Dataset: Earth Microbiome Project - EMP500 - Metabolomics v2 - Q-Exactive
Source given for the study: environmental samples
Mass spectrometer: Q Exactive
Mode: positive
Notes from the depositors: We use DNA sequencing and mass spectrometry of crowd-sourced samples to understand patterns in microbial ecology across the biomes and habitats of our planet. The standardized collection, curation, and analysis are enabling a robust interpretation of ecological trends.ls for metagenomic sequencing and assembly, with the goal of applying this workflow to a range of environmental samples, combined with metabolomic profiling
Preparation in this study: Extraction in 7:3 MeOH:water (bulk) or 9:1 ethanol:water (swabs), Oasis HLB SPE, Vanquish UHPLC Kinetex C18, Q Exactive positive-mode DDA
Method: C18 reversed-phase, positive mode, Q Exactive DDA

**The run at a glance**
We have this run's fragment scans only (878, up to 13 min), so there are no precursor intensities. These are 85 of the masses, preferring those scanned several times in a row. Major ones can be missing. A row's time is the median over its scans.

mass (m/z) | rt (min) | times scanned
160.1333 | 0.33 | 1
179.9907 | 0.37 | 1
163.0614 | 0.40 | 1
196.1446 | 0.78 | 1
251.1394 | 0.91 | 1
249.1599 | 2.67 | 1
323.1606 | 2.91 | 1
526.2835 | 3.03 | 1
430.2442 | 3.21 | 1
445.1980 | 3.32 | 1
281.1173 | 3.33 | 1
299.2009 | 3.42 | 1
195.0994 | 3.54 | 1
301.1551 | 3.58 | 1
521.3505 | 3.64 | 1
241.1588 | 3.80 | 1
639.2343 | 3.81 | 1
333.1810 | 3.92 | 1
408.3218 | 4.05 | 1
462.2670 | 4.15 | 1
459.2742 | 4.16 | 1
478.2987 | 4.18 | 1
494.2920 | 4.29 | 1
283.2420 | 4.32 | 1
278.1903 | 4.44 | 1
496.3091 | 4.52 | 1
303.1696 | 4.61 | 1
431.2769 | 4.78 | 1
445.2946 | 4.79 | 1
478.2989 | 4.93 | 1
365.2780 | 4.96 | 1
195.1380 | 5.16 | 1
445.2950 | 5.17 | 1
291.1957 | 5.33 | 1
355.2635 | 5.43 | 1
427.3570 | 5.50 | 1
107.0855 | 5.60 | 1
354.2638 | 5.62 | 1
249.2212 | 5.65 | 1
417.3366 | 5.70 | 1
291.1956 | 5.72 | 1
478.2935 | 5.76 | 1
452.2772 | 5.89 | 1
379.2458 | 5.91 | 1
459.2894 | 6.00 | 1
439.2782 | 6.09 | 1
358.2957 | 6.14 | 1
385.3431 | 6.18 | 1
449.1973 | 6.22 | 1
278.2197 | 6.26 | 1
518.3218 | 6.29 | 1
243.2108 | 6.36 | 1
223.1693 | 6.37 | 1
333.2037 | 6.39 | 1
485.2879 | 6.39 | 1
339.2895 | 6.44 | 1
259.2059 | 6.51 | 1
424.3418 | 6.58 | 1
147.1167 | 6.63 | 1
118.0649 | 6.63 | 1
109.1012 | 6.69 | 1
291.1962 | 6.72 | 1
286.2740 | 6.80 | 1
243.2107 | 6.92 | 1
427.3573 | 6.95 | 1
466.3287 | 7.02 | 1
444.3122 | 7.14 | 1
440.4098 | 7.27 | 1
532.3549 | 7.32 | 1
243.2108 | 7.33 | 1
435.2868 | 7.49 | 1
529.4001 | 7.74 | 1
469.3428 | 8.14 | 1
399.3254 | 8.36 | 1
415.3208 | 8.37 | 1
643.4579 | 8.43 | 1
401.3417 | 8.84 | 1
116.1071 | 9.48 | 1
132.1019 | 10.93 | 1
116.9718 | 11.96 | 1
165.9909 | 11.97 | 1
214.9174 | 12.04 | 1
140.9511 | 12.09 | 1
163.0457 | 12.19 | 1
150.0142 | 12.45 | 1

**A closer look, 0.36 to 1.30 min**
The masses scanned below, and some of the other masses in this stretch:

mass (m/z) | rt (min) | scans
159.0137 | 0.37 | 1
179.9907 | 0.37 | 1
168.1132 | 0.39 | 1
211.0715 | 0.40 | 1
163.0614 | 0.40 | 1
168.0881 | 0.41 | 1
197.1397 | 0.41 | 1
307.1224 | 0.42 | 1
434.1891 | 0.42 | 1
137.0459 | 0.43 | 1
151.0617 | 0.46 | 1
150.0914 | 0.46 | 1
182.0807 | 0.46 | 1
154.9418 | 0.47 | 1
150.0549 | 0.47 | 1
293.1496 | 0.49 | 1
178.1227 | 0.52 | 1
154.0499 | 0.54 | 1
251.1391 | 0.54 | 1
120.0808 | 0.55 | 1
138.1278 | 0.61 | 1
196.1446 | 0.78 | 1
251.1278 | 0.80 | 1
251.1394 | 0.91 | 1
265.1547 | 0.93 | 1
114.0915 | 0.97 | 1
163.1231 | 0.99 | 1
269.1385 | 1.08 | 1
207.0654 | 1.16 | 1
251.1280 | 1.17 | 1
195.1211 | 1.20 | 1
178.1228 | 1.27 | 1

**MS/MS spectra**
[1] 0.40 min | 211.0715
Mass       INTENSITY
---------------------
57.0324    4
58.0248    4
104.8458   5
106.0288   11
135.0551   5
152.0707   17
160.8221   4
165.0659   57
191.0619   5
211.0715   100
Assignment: Tentatively 2-hydroxy-3-(pyridine-3-carbonylamino)propanoic acid, O=C(NCC(O)C(=O)O)c1cccnc1 (C9H10N2O4, [M+H]+). (p = 0.64). Likely class: Pyridines and derivatives.
Candidates for C9H10N2O4 [M+H]+, with the chance of each:
  2-hydroxy-3-(pyridine-3-carbonylamino)propanoic acid, O=C(NCC(O)C(=O)O)c1cccnc1: 0.64
  other: 0.36
Annotated peaks:
  106.0288 = C6H4NO+
  135.0551 = C7H7N2O+ (C2H4O3 lost)
  152.0707 = C8H10NO2+ (CHNO2 lost)
  165.0659 = C8H9N2O2+ (CH2O2 lost)
  211.0715 = precursor

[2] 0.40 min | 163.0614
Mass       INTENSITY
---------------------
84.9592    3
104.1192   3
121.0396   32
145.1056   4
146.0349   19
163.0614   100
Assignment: C7H7N4O+; most likely C7H6N4O as [M+H]+. No structure assigned. A better scan would help confirm this. (p = 0.90).
Candidates for C7H6N4O [M+H]+, with the chance of each:
  2-amino-4aH-pyrido[2,3-d]pyrimidin-4-one, NC1=NC(=O)C2C=CC=NC2=N1: 0.13
  2-amino-5-methylpyrrolo[2,3-d]pyrimidin-4-one, CC1=C2C(=O)N=C(N)N=C2N=C1: 0.07
  2-amino-4aH-pyrido[3,4-d]pyrimidin-4-one, NC1=NC(=O)C2C=CN=CC2=N1: 0.06
  2-amino-3H-pyrido[4,3-d]pyrimidin-4-one, Nc1nc2ccncc2c(=O)[nH]1: 0.03
  other: 0.71
Annotated peaks:
  121.0396 = C6H5N2O+ (CH2N2 lost)
  146.0349 = C7H4N3O+ (NH3 lost)
  163.0614 = precursor

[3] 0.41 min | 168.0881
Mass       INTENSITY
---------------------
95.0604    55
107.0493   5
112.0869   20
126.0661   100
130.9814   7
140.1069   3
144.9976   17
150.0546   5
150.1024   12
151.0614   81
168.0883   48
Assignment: C6H10N5O+; most likely C6H9N5O as [M+H]+. No structure assigned. (p = 0.91).
Candidates for C6H9N5O [M+H]+, with the chance of each:
  2-(4-methyl-6-oxo-1H-pyrimidin-2-yl)guanidine, Cc1cc(=O)[nH]c(N=C(N)N)n1: 0.46
  2-Amino-2,3,6,7-tetrahydro-1H-pteridin-4-one, NC1NC(=O)C2=NCCN=C2N1: 0.12
  Cc1cnc(N=C(N)N)[nH]c1=O (in silico): 0.03
  other: 0.39
Annotated peaks:
  95.0604 = C5H7N2+ (CH3N3O lost)
  112.0869 = C5H10N3+ (CN2O lost)
  126.0661 = C5H8N3O+ (CH2N2 lost)
  151.0614 = C6H7N4O+ (NH3 lost)
  168.0883 = precursor

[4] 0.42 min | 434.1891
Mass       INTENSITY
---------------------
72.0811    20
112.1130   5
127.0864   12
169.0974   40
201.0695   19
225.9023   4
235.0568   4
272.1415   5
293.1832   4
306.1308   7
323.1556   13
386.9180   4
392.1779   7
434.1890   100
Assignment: Tentative composition C17H32N5O4S2+. (p = 0.64).
Annotated peaks:
  72.0811 = C4H10N+
  112.1130 = C7H14N+
  127.0864 = C6H11N2O+
  169.0974 = C8H13N2O2+
  293.1832 = C12H29N4S2+
  306.1308 = C12H24N3O2S2+
  392.1779 = C15H30N5O3S2+ (C2H2O lost)
  434.1890 = precursor

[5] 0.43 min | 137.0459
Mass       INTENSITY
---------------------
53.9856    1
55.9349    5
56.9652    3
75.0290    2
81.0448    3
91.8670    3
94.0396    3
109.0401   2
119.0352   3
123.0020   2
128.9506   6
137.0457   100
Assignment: C5H5N4O+; most likely C5H4N4O as [M+H]+. No structure assigned.

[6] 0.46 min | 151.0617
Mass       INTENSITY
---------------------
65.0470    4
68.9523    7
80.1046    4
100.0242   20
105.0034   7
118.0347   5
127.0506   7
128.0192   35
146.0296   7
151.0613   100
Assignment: Appears at about the same time as scan 3, and the two masses fit one molecule, C6H9N5O, as [M+H]+ there and [M+H-NH3]+ here. That would make the ion C6H7N4O+.

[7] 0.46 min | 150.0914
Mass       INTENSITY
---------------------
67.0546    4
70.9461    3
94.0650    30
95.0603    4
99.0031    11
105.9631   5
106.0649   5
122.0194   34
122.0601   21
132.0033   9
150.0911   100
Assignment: Tentative composition C9H12NO+.

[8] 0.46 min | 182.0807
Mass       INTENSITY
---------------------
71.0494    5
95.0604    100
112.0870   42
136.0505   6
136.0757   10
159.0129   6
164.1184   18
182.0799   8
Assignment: Fragments with one fitting formula: 136.0757 C8H10NO+, 112.0870 C5H10N3+. No confident formula. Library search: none.

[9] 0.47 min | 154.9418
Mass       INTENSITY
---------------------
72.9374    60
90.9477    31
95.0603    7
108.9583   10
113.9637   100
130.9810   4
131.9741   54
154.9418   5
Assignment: Likely inorganic or metal-containing ion. (p = 0.80)

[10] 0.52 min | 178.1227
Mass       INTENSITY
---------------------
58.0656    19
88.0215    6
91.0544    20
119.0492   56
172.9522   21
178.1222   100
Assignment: Composition C11H16NO+; not identified further. (p = 1.00).
Candidates for C11H16NO [M]+, with the chance of each:
  (3-formylphenyl)methyl-trimethylazanium, C[N+](C)(C)Cc1cccc(C=O)c1: 0.34
  (2-formylphenyl)methyl-trimethylazanium, C[N+](C)(C)Cc1ccccc1C=O: 0.27
  trimethyl(phenacyl)azanium, C[N+](C)(C)CC(=O)c1ccccc1: 0.16
  (4-formylphenyl)methyl-trimethylazanium, C[N+](C)(C)Cc1ccc(C=O)cc1: 0.04
  other: 0.19
Annotated peaks:
  58.0656 = C3H8N+
  91.0544 = C7H7+ (C4H9NO lost)
  119.0492 = C8H7O+ (C3H9N lost)
  178.1222 = precursor

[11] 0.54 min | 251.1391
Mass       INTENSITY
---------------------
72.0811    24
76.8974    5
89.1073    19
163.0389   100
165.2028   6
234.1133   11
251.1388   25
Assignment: [M+H]+ of C13H18N2O3: Caffeoyl putrescin, NCCCCNC(=O)C=Cc1ccc(O)c(O)c1. (p = 0.99). Likely class: Cinnamic acids and derivatives.
Candidates for C13H18N2O3 [M+H]+, with the chance of each:
  Caffeoyl putrescin, NCCCCNC(=O)C=Cc1ccc(O)c(O)c1: 0.99
  other: 0.01
Annotated peaks:
  72.0811 = C4H10N+
  89.1073 = C4H13N2+
  163.0389 = C9H7O3+ caffeoyl acylium
  234.1133 = C13H16NO3+ (NH3 lost)
  251.1388 = precursor

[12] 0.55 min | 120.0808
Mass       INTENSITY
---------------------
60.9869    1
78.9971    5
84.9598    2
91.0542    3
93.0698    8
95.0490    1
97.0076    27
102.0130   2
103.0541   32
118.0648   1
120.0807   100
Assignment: Composition C8H10N+; not identified further. (p = 1.00).
Annotated peaks:
  91.0542 = C7H7+ (CH3N lost)
  93.0698 = C7H9+ (HCN lost)
  103.0541 = C8H7+ (NH3 lost)
  120.0807 = precursor

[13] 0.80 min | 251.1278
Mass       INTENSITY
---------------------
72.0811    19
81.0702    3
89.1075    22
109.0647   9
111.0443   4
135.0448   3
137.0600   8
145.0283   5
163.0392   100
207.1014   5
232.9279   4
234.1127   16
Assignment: C14H19O4+; most likely C14H18O4 as [M+H]+. No structure assigned. (p = 0.92). Likely class: Cinnamic acids and derivatives.
Candidates for C14H18O4 [M+H]+, with the chance of each:
  1-(3,4-dihydroxyphenyl)-5-hydroxyoct-1-en-3-one, CCCC(O)CC(=O)C=Cc1ccc(O)c(O)c1: 0.38
  1-(3,4-dihydroxyphenyl)-8-hydroxyoct-1-en-3-one, O=C(C=Cc1ccc(O)c(O)c1)CCCCCO: 0.03
  other: 0.59
Annotated peaks:
  109.0647 = C7H9O+
  111.0443 = C6H7O2+
  137.0600 = C8H9O2+
  163.0392 = C9H7O3+ (C5H12O lost)
  207.1014 = C12H15O3+ (C2H4O lost)

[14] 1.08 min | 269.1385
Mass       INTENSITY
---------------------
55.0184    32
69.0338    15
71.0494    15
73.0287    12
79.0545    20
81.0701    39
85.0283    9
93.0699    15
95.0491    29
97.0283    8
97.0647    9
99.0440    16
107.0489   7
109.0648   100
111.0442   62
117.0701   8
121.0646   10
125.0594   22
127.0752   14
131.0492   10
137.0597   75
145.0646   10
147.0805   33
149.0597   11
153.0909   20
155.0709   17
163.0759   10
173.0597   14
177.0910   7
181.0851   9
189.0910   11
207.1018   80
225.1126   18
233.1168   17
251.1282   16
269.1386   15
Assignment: Composition C14H21O5+; not identified further. (p = 0.97).
Annotated peaks:
  55.0184 = C3H3O+
  69.0338 = C4H5O+
  71.0494 = C4H7O+
  73.0287 = C3H5O2+
  79.0545 = C6H7+
  81.0701 = C6H9+
  85.0283 = C4H5O2+
  93.0699 = C7H9+
  95.0491 = C6H7O+
  97.0283 = C5H5O2+
  97.0647 = C6H9O+
  99.0440 = C5H7O2+
  107.0489 = C7H7O+
  109.0648 = C7H9O+
  111.0442 = C6H7O2+
  117.0701 = C9H9+
  121.0646 = C8H9O+
  125.0594 = C7H9O2+
  127.0752 = C7H11O2+
  131.0492 = C9H7O+
  137.0597 = C8H9O2+
  145.0646 = C10H9O+
  147.0805 = C10H11O+
  149.0597 = C9H9O2+
  153.0909 = C9H13O2+
  155.0709 = C8H11O3+
  163.0759 = C10H11O2+
  173.0597 = C11H9O2+
  177.0910 = C11H13O2+ (C3H8O3 lost)
  181.0851 = C10H13O3+ (C4H8O2 lost)
  189.0910 = C12H13O2+
  207.1018 = C12H15O3+ (C2H6O2 lost)
  225.1126 = C12H17O4+ (C2H4O lost)
  233.1168 = C14H17O3+ (2 H2O lost)
  251.1282 = C14H19O4+ (H2O lost)
  269.1386 = precursor

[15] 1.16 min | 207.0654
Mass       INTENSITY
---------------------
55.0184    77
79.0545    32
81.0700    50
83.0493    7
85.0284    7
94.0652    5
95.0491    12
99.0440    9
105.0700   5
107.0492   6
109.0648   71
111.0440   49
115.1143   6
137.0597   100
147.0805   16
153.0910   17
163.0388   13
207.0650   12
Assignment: Composition C11H11O4+; not identified further. (p = 0.99).
Annotated peaks:
  55.0184 = C3H3O+
  79.0545 = C6H7+
  83.0493 = C5H7O+
  85.0284 = C4H5O2+
  95.0491 = C6H7O+
  99.0440 = C5H7O2+
  105.0700 = C8H9+
  107.0492 = C7H7O+
  109.0648 = C7H9O+ (C4H2O3 lost)
  111.0440 = C6H7O2+ (C5H4O2 lost)
  137.0597 = C8H9O2+ (C3H2O2 lost)
  163.0388 = C9H7O3+ (C2H4O lost)
  207.0650 = precursor

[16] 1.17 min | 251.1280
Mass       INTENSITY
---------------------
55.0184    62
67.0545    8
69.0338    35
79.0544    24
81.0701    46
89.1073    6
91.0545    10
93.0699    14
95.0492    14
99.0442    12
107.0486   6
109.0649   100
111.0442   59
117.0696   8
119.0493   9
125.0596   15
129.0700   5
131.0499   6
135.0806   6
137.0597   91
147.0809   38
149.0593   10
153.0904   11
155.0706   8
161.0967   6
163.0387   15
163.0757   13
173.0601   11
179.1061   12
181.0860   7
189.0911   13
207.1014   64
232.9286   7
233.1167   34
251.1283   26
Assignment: Composition C14H19O4+; not identified further. (p = 1.00).
Annotated peaks:
  55.0184 = C3H3O+
  67.0545 = C5H7+
  69.0338 = C4H5O+
  79.0544 = C6H7+
  81.0701 = C6H9+
  91.0545 = C7H7+
  93.0699 = C7H9+
  95.0492 = C6H7O+
  99.0442 = C5H7O2+
  107.0486 = C7H7O+
  109.0649 = C7H9O+
  111.0442 = C6H7O2+
  117.0696 = C9H9+
  119.0493 = C8H7O+
  125.0596 = C7H9O2+
  129.0700 = C10H9+
  131.0499 = C9H7O+
  135.0806 = C9H11O+
  137.0597 = C8H9O2+
  147.0809 = C10H11O+
  149.0593 = C9H9O2+
  153.0904 = C9H13O2+ (C5H6O2 lost)
  155.0706 = C8H11O3+ (C6H8O lost)
  161.0967 = C11H13O+ (C3H6O3 lost)
  163.0387 = C9H7O3+ (C5H12O lost)
  163.0757 = C10H11O2+ (C4H8O2 lost)
  173.0601 = C11H9O2+
  179.1061 = C11H15O2+ (C3H4O2 lost)
  181.0860 = C10H13O3+ (C4H6O lost)
  189.0911 = C12H13O2+ (C2H6O2 lost)
  207.1014 = C12H15O3+ (C2H4O lost)
  233.1167 = C14H17O3+ (H2O lost)
  251.1283 = precursor

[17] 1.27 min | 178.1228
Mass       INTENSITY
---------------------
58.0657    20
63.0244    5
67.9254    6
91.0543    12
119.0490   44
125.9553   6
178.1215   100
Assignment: Composition C11H16NO+; not identified further. (p = 1.00).
Candidates for C11H16NO [M]+, with the chance of each:
  (3-formylphenyl)methyl-trimethylazanium, C[N+](C)(C)Cc1cccc(C=O)c1: 0.34
  (2-formylphenyl)methyl-trimethylazanium, C[N+](C)(C)Cc1ccccc1C=O: 0.27
  trimethyl(phenacyl)azanium, C[N+](C)(C)CC(=O)c1ccccc1: 0.16
  (4-formylphenyl)methyl-trimethylazanium, C[N+](C)(C)Cc1ccc(C=O)cc1: 0.04
  other: 0.19
Annotated peaks:
  58.0657 = C3H8N+
  91.0543 = C7H7+ (C4H9NO lost)
  119.0490 = C8H7O+ (C3H9N lost)
  178.1215 = precursor

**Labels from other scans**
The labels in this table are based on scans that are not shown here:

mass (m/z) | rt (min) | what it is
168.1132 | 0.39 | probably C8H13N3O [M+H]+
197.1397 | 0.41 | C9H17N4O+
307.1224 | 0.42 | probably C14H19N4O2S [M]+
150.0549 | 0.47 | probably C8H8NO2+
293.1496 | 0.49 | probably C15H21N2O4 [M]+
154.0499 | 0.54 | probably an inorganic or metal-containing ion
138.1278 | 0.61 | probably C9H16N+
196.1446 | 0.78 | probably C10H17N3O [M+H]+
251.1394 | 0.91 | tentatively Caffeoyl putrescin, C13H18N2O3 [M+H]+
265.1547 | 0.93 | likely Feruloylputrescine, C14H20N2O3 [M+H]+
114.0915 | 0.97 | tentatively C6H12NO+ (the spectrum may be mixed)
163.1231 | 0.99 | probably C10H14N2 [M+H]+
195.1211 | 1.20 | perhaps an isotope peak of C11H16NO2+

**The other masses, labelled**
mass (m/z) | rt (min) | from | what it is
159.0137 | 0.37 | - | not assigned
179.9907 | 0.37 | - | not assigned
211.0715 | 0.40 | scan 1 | tentatively 2-hydroxy-3-(pyridine-3-carbonylamino)propanoic acid, C9H10N2O4 [M+H]+
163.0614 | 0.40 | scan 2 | probably C7H6N4O [M+H]+
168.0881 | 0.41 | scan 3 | probably C6H9N5O [M+H]+
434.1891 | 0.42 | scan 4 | tentatively C17H32N5O4S2+
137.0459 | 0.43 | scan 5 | probably C5H4N4O [M+H]+
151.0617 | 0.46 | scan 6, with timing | probably [M+H-NH3]+ of the molecule that gives 168.0881 (C6H9N5O)
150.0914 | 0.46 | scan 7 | tentatively C9H12NO+
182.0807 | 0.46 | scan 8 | not assigned
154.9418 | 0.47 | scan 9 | probably an inorganic or metal-containing ion
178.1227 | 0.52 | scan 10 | C11H16NO+
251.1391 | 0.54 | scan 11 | Caffeoyl putrescin, C13H18N2O3 [M+H]+
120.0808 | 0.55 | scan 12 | C8H10N+
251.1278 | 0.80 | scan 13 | probably C14H18O4 [M+H]+
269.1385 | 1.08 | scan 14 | C14H21O5+
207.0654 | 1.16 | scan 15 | C11H11O4+
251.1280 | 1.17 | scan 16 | C14H19O4+
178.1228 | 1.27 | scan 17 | C11H16NO+

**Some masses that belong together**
- At 0.41 min, 2 masses probably come from one molecule, C6H9N5O: 168.0881 [M+H]+ and 151.0617 [M+H-NH3]+.